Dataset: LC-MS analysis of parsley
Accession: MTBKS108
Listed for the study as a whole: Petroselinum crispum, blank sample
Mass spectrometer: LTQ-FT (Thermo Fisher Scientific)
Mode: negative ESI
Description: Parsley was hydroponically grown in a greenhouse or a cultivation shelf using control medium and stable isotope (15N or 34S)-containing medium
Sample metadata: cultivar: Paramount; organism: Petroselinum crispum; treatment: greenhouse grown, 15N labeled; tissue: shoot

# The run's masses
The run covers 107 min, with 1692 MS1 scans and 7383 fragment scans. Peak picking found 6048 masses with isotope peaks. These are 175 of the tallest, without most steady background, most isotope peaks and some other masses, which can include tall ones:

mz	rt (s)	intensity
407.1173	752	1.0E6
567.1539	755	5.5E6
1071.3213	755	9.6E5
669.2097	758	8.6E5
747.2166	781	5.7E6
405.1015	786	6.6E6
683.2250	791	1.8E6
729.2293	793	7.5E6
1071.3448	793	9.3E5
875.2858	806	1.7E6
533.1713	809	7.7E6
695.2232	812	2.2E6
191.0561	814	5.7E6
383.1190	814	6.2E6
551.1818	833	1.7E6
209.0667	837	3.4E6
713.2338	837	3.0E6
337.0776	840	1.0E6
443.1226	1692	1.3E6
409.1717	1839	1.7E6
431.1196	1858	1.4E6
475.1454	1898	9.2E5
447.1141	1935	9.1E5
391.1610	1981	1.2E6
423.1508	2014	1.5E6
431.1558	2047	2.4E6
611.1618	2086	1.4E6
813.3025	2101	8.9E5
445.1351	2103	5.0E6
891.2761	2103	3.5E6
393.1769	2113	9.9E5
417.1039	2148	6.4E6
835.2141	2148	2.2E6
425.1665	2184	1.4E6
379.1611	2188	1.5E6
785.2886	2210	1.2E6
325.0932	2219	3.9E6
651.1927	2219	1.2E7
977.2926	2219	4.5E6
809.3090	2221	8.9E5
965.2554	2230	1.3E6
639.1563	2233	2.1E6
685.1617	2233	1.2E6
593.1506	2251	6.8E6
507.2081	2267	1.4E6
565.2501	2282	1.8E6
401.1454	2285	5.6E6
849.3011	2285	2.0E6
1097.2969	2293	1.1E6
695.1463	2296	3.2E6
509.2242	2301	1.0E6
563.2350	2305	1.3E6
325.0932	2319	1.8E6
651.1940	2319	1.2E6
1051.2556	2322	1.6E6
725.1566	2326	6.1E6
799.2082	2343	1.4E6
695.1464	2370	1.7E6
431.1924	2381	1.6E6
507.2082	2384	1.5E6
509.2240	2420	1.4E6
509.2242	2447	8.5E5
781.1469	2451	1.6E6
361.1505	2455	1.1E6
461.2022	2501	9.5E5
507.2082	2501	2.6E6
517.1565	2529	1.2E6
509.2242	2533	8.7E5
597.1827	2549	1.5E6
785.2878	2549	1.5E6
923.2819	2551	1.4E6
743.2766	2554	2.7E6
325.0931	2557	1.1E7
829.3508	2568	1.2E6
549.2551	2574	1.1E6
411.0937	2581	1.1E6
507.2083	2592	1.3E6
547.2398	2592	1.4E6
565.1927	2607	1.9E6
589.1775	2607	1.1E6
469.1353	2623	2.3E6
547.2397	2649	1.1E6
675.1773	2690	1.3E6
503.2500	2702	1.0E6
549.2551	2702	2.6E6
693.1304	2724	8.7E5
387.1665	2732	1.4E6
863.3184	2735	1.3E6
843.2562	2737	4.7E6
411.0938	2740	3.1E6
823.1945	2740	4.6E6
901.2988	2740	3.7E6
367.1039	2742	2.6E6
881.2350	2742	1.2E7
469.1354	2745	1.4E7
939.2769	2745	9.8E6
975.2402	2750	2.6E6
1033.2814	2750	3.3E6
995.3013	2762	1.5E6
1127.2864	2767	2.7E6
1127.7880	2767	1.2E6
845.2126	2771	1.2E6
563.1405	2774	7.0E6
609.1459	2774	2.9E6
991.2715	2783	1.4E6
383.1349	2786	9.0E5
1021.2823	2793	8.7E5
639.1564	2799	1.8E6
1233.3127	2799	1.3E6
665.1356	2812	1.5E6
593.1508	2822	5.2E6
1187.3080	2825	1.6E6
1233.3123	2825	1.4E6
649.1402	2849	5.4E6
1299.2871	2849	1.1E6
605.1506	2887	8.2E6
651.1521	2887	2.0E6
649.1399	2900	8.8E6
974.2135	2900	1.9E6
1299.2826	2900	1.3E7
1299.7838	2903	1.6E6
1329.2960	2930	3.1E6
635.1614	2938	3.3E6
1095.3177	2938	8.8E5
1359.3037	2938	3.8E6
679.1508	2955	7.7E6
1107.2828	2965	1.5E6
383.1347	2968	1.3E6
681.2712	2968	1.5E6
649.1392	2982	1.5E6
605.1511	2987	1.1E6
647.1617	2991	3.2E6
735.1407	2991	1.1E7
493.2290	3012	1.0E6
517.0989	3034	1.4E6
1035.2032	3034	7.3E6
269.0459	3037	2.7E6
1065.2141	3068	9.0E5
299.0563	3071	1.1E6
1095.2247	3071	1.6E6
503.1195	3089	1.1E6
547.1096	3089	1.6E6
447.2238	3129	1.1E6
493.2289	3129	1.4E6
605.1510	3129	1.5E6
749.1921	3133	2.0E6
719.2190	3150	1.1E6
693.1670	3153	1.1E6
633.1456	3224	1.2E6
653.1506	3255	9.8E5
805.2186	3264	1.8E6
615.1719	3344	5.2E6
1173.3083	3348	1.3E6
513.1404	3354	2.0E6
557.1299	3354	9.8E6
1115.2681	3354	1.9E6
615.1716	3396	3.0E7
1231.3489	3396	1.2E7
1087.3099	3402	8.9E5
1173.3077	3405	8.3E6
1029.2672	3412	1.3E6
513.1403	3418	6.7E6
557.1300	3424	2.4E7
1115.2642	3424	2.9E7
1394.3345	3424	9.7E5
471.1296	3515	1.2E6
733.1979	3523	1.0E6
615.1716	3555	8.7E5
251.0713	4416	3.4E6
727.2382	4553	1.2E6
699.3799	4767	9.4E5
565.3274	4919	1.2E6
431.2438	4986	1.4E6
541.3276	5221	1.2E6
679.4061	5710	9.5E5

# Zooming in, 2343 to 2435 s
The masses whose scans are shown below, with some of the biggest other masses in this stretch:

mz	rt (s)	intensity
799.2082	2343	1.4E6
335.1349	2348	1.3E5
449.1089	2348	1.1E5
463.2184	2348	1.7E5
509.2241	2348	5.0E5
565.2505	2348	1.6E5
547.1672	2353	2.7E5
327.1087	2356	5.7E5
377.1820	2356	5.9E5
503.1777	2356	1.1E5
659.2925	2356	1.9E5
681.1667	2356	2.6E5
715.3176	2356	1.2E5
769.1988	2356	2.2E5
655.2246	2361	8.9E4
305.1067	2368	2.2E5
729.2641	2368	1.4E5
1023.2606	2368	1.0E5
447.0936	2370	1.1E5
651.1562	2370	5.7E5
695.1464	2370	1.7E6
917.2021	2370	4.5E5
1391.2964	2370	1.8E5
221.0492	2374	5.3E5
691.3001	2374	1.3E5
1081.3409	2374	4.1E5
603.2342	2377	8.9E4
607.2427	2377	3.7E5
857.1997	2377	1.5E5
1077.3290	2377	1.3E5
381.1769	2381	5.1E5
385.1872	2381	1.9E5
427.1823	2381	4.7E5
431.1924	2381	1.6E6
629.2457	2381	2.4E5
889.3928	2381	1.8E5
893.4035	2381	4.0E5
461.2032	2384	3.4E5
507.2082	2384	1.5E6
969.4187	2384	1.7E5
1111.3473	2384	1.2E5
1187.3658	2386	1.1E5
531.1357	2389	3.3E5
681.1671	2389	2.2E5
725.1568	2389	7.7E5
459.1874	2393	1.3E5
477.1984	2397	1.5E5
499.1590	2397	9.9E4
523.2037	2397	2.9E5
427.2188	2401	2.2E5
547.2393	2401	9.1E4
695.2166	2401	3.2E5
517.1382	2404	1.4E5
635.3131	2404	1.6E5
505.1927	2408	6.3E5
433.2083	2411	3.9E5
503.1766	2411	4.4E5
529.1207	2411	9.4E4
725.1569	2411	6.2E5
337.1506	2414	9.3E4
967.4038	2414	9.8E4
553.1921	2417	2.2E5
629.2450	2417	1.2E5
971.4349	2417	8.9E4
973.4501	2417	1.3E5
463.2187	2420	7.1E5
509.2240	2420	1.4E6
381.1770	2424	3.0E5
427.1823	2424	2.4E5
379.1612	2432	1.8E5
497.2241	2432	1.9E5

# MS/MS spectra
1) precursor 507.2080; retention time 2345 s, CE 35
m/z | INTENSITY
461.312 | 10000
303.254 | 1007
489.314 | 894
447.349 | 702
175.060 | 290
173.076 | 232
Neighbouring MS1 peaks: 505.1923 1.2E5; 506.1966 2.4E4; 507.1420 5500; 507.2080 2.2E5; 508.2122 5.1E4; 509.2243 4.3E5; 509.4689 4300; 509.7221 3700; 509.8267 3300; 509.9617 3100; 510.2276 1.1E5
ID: Tentative composition C22H35O13-. A better scan would help confirm this. Much of the strong signal is not assigned to this ion.

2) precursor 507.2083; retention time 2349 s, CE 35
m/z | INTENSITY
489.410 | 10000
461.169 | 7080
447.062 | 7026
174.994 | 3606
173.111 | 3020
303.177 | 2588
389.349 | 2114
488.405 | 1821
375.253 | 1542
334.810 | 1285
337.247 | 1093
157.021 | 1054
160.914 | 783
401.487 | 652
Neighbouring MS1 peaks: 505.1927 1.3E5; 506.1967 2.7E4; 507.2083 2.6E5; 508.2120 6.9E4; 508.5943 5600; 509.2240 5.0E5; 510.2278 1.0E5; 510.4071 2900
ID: Tentative composition C22H35O13-. A better scan would help confirm this. Much of the strong signal is not assigned to this ion.

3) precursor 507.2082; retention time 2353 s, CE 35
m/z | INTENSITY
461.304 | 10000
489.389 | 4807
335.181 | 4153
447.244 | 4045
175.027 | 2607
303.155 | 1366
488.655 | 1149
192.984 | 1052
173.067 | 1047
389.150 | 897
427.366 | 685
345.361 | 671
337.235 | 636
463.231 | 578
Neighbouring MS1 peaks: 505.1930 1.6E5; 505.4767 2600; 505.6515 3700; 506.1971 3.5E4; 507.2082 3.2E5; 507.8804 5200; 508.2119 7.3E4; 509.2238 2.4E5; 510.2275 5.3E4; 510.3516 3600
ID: Tentative composition C22H35O13-. A better scan would help confirm this. Much of the strong signal is not assigned to this ion.

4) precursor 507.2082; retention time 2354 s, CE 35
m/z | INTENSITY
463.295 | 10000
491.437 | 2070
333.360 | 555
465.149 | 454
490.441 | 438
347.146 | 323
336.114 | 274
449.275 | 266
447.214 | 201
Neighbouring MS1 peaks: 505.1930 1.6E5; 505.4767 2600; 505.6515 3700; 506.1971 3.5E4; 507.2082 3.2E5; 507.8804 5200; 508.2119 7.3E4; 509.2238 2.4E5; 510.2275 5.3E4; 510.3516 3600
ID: Tentative composition C22H35O13-. A better scan would help confirm this. Much of the strong signal is not assigned to this ion.

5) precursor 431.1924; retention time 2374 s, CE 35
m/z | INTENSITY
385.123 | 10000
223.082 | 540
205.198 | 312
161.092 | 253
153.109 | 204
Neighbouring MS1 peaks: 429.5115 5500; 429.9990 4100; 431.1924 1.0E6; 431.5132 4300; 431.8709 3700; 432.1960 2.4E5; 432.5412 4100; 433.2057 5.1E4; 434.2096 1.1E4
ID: Tentative composition C20H31O10-. A better scan would help confirm this. Much of the strong signal is not assigned to this ion.

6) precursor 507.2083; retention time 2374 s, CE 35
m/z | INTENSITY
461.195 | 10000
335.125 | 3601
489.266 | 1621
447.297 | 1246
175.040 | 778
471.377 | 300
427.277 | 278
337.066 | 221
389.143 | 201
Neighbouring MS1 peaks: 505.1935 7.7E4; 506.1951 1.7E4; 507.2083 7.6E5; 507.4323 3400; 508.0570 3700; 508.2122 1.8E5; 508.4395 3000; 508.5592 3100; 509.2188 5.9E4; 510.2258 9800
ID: Tentative composition C22H35O13-. Another ion of the same compound would help confirm this. Much of the strong signal is not assigned to this ion.

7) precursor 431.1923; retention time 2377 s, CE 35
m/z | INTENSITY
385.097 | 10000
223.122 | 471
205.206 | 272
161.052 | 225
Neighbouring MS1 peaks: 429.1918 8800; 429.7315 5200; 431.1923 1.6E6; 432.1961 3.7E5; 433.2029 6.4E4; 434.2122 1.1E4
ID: Tentative composition C20H31O10-. A better scan would help confirm this. Much of the strong signal is not assigned to this ion.

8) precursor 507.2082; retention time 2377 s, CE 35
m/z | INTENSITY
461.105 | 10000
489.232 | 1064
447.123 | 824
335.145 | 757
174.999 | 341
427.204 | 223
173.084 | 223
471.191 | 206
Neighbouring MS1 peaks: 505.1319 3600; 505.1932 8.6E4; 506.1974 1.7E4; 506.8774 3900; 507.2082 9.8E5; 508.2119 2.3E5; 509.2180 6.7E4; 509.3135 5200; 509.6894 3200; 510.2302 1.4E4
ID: Tentative composition C22H35O13-. Another ion of the same compound would help confirm this. Much of the strong signal is not assigned to this ion.

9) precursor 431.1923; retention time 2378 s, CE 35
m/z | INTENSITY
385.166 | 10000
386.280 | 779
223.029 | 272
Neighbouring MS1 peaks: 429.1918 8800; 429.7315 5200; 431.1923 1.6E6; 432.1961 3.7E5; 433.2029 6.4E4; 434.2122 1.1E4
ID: Tentative composition C20H31O10-. A better scan would help confirm this. Much of the strong signal is not assigned to this ion.

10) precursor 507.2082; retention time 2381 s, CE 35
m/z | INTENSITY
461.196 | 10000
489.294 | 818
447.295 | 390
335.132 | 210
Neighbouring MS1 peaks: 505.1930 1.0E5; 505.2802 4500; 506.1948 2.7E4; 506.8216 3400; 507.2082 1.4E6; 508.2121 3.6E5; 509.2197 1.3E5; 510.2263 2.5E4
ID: Tentative composition C22H35O13-. Another ion of the same compound would help confirm this.

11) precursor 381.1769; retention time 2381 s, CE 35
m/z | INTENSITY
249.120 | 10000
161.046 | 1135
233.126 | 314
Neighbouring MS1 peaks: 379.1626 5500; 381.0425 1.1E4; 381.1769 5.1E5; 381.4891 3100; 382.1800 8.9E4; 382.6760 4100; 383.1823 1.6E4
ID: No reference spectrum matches. Tentative formulas, best first: C17H25N4O6-, score 0.11.

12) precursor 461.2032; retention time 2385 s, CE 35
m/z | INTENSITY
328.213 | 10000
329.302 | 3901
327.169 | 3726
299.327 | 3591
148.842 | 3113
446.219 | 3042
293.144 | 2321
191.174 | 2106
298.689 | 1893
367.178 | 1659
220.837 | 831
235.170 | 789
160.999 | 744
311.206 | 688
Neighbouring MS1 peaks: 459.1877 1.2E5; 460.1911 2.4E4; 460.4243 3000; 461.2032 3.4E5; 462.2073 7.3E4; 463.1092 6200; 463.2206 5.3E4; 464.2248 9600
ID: Tentative composition C21H33O11-. A better scan would help confirm this. Much of the strong signal is not assigned to this ion.

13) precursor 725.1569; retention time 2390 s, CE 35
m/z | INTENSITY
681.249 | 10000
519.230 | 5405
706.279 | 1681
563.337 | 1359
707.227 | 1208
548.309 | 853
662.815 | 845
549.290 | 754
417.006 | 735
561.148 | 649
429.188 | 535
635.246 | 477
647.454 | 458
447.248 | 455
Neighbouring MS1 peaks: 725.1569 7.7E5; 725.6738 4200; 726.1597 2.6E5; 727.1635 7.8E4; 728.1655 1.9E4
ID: Tentative composition C31H33O20-. A better scan would help confirm this. Much of the strong signal is not assigned to this ion.

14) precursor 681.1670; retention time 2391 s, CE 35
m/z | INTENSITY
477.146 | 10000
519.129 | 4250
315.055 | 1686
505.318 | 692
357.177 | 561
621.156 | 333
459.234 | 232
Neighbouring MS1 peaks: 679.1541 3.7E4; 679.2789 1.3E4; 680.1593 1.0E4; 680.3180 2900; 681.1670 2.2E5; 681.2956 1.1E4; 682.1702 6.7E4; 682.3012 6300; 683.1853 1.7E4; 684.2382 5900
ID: Tentative composition C30H33O18-.

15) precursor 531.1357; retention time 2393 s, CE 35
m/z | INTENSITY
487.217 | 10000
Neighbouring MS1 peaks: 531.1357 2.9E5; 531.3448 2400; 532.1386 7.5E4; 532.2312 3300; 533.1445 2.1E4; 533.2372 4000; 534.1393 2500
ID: Tentative composition C22H27O15-. A better scan would help confirm this. Much of the strong signal is not assigned to this ion.

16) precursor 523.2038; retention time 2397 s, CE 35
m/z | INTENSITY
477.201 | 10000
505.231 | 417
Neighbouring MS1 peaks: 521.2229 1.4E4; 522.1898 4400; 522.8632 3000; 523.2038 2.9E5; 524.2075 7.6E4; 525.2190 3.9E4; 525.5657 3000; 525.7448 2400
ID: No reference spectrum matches. Tentative formulas, best first: C23H31N4O10-, score 0.11.

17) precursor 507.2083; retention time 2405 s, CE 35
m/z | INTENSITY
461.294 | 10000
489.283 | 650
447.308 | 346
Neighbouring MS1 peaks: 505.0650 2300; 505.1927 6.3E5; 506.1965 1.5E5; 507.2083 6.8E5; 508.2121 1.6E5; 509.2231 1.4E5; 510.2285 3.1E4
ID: Tentative composition C22H35O13-. Another ion of the same compound would help confirm this. Much of the strong signal is not assigned to this ion.

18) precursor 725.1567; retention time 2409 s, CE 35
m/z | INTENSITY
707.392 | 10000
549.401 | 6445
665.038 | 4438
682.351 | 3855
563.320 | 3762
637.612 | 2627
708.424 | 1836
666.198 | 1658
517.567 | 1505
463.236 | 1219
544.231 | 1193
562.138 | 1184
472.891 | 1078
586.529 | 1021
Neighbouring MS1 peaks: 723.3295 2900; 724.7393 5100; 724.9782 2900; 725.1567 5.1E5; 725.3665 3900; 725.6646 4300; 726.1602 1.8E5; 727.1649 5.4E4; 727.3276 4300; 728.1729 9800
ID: Tentative composition C31H33O20-. Much of the strong signal is not assigned to this ion.

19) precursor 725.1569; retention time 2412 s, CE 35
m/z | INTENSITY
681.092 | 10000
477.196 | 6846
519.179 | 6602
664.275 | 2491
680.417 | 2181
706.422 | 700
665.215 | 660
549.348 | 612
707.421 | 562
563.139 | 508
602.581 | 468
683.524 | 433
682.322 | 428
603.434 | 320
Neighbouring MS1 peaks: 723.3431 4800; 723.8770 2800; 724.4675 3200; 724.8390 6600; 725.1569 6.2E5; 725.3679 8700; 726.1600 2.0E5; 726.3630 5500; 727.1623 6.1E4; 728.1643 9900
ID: Tentative composition C31H33O20-. A better scan would help confirm this.

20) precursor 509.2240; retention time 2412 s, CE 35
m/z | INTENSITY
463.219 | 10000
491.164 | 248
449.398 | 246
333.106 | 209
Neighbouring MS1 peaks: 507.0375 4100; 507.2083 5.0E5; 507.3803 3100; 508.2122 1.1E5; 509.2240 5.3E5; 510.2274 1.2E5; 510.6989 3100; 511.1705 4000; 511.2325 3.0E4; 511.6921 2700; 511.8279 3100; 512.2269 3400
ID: Tentative composition C22H37O13-. (p = 0.65)

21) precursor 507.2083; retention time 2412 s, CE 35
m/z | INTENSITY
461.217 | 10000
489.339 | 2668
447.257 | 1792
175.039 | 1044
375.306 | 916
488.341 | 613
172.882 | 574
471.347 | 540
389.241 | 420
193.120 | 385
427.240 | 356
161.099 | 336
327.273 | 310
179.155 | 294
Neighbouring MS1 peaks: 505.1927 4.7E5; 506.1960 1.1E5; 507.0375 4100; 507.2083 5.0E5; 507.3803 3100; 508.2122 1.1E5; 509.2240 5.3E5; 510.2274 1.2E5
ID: Tentative composition C22H35O13-. Another ion of the same compound would help confirm this. Much of the strong signal is not assigned to this ion.

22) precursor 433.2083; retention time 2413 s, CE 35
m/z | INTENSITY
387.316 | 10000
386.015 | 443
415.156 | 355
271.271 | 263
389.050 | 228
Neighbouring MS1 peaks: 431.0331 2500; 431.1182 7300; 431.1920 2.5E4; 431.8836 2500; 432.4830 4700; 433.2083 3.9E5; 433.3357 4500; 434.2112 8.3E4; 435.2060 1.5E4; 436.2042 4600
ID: Tentative composition C20H33O10-. A better scan would help confirm this. Much of the strong signal is not assigned to this ion.

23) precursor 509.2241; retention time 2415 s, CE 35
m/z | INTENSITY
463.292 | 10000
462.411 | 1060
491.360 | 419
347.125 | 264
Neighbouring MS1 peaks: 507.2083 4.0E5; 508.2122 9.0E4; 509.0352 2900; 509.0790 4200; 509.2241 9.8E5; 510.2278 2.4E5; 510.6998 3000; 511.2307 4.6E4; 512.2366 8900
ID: Tentative composition C22H37O13-. Another ion of the same compound would help confirm this. Much of the strong signal is not assigned to this ion.

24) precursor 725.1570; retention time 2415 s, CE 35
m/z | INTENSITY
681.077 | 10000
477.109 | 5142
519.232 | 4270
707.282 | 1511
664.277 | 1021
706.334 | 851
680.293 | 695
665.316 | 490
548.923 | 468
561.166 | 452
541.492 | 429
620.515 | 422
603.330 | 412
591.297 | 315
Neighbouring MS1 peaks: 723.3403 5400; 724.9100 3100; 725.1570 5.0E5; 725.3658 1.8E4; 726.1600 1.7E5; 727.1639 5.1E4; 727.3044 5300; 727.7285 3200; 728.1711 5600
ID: Tentative composition C31H33O20-. Much of the strong signal is not assigned to this ion.

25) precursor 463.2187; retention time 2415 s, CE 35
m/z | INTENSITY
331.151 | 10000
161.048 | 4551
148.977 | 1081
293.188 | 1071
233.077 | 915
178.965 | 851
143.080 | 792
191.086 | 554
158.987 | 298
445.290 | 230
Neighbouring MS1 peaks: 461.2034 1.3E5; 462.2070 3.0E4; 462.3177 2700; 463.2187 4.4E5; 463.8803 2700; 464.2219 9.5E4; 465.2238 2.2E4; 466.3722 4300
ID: Elutes with scan 20, whose fragments include this mass, so it may be a piece formed before the scan. Without that clue: Tentative composition C21H35O11-. A better scan would help confirm this. Much of the strong signal is not assigned to this ion.

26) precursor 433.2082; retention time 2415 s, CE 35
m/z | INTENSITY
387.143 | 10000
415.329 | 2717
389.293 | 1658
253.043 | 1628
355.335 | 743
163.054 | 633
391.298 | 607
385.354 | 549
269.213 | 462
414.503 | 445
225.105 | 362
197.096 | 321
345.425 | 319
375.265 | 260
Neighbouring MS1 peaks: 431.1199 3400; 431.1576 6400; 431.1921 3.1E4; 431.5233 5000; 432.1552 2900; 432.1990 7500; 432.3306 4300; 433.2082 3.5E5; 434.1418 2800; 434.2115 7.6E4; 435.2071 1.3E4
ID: Tentative composition C20H33O10-. A better scan would help confirm this. Much of the strong signal is not assigned to this ion.

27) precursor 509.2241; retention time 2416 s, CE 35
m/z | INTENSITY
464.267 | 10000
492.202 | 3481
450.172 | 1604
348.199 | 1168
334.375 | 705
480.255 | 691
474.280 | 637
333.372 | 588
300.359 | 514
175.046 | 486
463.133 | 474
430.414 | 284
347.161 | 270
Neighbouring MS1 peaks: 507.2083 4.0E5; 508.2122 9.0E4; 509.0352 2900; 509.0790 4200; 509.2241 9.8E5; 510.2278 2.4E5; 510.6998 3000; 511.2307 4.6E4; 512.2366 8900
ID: Tentative composition C22H37O13-. Another ion of the same compound would help confirm this. Much of the strong signal is not assigned to this ion.

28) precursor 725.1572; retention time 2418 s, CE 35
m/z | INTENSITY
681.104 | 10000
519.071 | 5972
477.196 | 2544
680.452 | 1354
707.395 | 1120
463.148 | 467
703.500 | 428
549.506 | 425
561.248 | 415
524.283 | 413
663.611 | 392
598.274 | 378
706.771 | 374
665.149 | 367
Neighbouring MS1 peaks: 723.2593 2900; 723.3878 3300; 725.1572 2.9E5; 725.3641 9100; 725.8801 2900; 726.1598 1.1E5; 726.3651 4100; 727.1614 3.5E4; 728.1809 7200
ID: Tentative composition C31H33O20-. A better scan would help confirm this. Much of the strong signal is not assigned to this ion.

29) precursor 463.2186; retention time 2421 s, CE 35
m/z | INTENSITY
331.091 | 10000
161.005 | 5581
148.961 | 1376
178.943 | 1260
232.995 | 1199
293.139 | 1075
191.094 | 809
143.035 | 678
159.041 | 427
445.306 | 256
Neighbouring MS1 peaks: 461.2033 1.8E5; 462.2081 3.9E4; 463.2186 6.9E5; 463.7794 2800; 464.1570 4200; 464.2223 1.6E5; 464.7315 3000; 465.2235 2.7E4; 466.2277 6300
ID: Appears at about the same time as scan 20, whose fragments include this mass, so it may be a piece formed before the scan. From this scan alone: Tentative composition C21H35O11-. Another ion of the same compound would help confirm this. Much of the strong signal is not assigned to this ion.

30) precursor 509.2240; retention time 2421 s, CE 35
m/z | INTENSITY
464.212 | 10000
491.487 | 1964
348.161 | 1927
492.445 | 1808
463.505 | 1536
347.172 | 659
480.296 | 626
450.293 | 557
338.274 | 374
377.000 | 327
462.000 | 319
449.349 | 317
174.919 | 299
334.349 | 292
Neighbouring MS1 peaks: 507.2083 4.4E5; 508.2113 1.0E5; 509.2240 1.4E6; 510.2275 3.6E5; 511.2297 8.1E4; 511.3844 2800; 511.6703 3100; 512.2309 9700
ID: Tentative composition C22H37O13-. A better scan would help confirm this. Much of the strong signal is not assigned to this ion.

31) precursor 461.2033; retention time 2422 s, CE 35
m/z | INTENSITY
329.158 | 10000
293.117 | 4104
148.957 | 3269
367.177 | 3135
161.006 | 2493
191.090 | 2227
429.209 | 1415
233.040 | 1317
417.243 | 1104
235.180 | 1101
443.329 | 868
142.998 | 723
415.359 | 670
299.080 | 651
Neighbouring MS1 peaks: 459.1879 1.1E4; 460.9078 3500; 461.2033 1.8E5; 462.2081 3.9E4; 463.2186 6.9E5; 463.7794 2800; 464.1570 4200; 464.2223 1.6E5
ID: Tentative composition C21H33O11-.

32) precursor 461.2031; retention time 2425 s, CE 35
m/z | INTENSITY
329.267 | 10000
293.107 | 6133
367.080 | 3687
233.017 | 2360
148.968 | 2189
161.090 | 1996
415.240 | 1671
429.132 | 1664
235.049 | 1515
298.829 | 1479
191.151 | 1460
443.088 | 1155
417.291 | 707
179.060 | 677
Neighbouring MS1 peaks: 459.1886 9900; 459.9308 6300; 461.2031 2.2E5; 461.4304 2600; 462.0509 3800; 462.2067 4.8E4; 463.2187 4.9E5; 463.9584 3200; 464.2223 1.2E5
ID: Tentative composition C21H33O11-. A better scan would help confirm this. Much of the strong signal is not assigned to this ion.

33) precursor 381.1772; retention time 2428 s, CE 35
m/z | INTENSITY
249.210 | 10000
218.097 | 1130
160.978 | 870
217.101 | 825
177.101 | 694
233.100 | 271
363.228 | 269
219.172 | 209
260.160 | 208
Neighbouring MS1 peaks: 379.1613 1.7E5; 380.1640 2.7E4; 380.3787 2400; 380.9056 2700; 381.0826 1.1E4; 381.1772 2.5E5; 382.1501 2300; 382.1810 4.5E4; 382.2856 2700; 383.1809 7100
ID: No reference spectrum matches. Tentative formulas, best first: C17H25N4O6-, score 0.16.

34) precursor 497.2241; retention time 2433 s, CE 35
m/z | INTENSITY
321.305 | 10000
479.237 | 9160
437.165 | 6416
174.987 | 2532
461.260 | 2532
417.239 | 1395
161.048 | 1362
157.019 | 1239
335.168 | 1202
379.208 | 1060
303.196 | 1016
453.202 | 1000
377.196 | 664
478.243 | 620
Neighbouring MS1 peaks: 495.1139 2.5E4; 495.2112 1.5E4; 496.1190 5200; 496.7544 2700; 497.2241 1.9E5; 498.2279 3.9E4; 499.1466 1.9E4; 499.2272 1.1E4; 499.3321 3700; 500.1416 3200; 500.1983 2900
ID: Tentative composition C21H37O13-. A better scan would help confirm this. Much of the strong signal is not assigned to this ion.

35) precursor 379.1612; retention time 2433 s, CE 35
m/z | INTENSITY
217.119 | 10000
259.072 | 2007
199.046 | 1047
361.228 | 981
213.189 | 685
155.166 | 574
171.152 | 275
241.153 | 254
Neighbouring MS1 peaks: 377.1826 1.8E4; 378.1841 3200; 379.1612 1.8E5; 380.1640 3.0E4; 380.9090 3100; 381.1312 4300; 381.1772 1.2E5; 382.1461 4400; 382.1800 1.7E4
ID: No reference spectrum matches. Tentative formulas, best first: C17H23N4O6-, score 0.14.

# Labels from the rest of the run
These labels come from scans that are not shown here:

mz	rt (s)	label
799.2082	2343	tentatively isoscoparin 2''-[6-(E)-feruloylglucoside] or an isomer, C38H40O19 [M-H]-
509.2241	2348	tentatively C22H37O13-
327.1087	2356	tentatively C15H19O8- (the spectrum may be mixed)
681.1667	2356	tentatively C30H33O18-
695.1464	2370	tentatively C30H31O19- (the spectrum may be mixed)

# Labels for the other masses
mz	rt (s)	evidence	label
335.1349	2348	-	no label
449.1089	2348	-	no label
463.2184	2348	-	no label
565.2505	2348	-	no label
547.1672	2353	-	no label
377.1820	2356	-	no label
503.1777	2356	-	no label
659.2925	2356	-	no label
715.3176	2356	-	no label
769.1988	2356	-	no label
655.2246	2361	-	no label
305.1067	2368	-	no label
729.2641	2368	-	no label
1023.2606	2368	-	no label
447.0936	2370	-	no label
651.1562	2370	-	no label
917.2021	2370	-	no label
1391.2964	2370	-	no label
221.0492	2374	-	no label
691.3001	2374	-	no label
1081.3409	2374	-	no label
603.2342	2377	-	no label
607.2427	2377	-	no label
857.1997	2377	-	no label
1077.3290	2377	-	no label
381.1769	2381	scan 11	no label
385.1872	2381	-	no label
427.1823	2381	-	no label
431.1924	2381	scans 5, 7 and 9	tentatively C20H31O10- (the spectrum may be mixed)
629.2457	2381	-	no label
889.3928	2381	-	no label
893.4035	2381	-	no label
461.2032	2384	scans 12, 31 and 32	tentatively C21H33O11- (the spectrum may be mixed)
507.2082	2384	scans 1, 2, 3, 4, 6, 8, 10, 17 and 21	tentatively C22H35O13- (the spectrum may be mixed)
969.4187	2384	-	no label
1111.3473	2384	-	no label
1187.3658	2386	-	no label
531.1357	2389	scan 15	tentatively C22H27O15- (the spectrum may be mixed)
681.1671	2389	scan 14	tentatively C30H33O18-
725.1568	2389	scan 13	tentatively C31H33O20- (the spectrum may be mixed)
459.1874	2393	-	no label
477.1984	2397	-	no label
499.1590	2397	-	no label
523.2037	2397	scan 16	no label
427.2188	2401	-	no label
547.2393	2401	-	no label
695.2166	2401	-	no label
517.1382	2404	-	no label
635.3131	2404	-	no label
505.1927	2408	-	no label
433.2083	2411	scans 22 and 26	tentatively C20H33O10- (the spectrum may be mixed)
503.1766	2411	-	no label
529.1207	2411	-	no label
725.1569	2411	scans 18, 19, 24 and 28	tentatively C31H33O20- (the spectrum may be mixed)
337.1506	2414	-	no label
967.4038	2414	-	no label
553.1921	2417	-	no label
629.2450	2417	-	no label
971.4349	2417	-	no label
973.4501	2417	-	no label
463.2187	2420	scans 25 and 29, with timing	C21H35O11-, probably an in-source fragment of the molecule that gives 509.2240 (tentatively C22H37O13-)
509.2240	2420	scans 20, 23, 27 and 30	tentatively C22H37O13-
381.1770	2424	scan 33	no label
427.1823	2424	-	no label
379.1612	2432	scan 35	no label
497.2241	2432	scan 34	tentatively C21H37O13- (the spectrum may be mixed)